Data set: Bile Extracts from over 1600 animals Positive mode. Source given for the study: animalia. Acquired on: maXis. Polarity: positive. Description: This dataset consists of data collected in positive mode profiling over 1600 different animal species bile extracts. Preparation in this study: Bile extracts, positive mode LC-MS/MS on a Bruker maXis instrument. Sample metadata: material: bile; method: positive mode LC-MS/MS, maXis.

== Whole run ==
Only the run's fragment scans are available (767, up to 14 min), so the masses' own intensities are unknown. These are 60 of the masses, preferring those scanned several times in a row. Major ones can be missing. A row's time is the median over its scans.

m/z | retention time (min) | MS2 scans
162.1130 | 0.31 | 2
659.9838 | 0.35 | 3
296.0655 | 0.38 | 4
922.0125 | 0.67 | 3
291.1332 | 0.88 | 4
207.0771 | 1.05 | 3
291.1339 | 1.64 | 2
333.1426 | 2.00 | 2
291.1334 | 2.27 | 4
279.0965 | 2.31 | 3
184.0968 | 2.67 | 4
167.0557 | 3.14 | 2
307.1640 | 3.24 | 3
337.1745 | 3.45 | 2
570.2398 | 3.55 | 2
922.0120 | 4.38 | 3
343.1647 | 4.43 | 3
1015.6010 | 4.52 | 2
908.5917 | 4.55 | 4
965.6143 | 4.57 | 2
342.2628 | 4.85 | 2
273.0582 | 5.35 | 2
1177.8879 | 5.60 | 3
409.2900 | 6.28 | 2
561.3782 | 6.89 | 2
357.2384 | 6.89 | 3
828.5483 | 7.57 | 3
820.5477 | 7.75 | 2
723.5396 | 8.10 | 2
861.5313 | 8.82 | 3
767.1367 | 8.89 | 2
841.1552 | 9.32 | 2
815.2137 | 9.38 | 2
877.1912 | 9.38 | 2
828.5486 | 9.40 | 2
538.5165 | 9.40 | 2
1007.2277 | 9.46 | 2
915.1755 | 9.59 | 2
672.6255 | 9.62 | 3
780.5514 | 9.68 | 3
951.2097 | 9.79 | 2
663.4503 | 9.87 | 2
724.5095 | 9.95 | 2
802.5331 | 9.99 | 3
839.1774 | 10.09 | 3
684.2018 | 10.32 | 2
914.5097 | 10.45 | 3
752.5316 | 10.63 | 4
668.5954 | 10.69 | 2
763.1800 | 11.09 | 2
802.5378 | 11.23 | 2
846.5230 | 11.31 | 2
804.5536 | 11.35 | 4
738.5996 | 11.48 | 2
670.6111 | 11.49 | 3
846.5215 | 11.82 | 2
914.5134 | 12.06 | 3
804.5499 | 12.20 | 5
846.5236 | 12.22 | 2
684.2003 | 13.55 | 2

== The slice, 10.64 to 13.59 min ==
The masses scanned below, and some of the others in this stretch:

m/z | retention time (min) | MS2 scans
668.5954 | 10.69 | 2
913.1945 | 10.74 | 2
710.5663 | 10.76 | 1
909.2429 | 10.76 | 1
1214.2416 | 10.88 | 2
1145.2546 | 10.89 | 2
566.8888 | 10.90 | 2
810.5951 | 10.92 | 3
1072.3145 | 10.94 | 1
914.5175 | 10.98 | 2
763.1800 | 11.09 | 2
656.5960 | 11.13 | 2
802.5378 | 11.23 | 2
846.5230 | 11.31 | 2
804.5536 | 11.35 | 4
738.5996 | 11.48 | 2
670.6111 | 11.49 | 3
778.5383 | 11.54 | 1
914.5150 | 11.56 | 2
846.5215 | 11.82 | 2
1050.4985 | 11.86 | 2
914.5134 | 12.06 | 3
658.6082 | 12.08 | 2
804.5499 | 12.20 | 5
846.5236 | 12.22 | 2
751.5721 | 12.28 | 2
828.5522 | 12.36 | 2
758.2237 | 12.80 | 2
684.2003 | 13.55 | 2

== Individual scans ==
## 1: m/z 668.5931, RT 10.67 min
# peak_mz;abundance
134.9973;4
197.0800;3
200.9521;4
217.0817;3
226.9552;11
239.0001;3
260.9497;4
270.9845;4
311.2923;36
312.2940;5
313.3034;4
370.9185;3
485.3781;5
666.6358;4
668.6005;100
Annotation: Best ion formula, uncertain: C44H78NO3+. A better scan would help confirm this.

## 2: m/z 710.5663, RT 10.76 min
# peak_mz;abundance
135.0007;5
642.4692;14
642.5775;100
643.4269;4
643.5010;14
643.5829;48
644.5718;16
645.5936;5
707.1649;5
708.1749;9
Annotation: Best ion formula, uncertain: C43H77NNaO5+. Another ion of the same compound would help confirm this.

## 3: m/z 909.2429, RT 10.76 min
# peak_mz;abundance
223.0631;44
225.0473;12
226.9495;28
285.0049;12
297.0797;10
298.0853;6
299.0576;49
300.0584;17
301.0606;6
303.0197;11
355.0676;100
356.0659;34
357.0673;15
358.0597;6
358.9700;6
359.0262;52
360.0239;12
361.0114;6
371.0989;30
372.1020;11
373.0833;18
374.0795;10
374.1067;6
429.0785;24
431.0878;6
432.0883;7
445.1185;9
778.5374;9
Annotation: Reads as siloxane background ion.

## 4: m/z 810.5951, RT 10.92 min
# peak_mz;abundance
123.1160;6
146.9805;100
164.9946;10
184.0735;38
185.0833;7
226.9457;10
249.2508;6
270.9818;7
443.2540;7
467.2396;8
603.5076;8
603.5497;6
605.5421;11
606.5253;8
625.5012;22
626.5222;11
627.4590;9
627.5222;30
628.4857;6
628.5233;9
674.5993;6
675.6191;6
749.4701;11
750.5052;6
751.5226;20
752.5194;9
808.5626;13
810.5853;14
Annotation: Best ion formula, uncertain: C46H85NO8P+.

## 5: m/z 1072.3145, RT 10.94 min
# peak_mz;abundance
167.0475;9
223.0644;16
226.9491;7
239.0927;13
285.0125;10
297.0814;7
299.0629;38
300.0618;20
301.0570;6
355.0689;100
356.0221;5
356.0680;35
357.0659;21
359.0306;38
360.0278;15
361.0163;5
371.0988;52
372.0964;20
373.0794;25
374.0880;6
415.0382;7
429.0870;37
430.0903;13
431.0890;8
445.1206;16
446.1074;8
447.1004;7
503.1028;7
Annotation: Reads as siloxane background ion.

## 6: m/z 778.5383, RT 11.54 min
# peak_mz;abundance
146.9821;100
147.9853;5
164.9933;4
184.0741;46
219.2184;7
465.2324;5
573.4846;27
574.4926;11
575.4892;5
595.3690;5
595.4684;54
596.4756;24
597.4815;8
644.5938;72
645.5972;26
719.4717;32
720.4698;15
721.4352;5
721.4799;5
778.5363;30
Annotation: [M+H]+ of PC 36:6, C44H76NO8P.
Fragment ions:
- m/z 146.9821 C4H4O4P+
- m/z 164.9933 C4H6O5P+
- m/z 595.3690 C33H56O7P+
- m/z 721.4799 C41H70O8P+
- m/z 778.5363 precursor

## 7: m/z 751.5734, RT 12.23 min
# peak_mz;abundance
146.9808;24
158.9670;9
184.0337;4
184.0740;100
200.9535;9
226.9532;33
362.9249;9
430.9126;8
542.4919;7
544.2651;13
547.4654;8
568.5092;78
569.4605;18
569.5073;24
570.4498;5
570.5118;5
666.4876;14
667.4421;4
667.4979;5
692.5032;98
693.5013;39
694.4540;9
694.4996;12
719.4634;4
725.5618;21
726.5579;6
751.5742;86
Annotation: Best ion formula, uncertain: C41H81N2NaO6P+.
Fragment ions:
- m/z 200.9535 C4H3NaO6P+
- m/z 666.4876 C36H70NNaO6P+
- m/z 692.5032 C38H72NNaO6P+
- m/z 751.5742 precursor

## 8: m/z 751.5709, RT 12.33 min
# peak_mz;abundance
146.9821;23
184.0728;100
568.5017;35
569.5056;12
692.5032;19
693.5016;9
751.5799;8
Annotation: Best ion formula, uncertain: C41H81N2NaO6P+. A better scan would help confirm this.
Fragment ions:
- m/z 692.5032 C38H72NNaO6P+

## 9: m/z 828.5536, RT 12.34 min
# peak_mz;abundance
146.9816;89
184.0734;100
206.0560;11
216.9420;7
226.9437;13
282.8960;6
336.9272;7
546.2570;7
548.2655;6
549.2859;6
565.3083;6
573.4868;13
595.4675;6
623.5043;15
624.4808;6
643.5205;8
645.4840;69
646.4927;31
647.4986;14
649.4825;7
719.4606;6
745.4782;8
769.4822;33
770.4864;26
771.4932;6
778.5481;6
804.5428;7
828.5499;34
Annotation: Best ion formula, uncertain: C46H80NNaO8P+. A better scan would help confirm this.
Fragment ions:
- m/z 146.9816 C2H5NaO4P+
- m/z 546.2570 C27H42NNaO7P+
- m/z 769.4822 C43H71NaO8P+
- m/z 771.4932 C43H73NaO8P+
- m/z 828.5499 precursor

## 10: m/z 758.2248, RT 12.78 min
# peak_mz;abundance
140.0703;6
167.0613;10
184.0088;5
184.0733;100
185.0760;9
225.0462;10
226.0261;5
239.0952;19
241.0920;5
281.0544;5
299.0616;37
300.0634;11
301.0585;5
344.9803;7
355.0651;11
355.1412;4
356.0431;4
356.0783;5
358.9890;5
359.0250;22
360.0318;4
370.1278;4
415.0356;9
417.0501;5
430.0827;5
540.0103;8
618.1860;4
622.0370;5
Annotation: Reads as siloxane background ion.

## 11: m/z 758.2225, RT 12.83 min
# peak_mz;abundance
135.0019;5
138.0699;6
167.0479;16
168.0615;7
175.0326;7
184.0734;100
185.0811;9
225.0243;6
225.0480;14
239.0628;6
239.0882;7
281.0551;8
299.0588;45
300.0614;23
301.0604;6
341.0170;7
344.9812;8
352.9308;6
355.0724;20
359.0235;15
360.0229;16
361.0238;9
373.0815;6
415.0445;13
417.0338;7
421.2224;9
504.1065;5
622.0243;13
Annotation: Reads as siloxane background ion. A better scan would help confirm this.

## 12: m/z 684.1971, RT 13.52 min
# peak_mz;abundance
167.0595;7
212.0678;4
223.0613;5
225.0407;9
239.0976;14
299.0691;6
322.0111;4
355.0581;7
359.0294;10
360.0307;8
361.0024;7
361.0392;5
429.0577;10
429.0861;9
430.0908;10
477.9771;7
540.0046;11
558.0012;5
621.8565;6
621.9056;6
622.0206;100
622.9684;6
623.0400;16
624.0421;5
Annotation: Reads as siloxane background ion. A better scan would help confirm this.

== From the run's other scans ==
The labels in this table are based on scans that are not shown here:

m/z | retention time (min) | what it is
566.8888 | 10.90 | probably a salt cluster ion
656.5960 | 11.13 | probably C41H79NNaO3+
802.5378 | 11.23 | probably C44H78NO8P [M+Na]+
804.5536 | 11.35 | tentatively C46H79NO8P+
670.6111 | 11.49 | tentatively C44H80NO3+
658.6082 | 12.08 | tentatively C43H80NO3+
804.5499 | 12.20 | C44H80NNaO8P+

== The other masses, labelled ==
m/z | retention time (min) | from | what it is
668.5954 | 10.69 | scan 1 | tentatively C44H78NO3+
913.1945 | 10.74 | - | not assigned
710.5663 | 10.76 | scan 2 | tentatively C43H77NNaO5+
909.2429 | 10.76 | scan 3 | probably a siloxane background ion
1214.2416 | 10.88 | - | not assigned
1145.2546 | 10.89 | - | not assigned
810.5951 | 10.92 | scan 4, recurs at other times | tentatively C46H85NO8P+ (perhaps background, or a peak's tail)
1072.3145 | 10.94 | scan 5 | probably a siloxane background ion
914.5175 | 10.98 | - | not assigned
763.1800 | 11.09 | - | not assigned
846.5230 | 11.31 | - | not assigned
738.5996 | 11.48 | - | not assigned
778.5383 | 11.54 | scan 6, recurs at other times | PC 36:6, C44H76NO8P [M+H]+ (perhaps background, or a peak's tail)
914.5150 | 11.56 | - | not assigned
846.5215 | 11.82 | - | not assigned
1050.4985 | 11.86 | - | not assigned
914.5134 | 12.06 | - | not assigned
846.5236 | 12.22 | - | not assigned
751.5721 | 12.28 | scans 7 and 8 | tentatively C41H81N2NaO6P+
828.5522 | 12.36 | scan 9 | tentatively C46H80NNaO8P+
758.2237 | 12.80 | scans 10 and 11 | probably a siloxane background ion
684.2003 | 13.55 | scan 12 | probably a siloxane background ion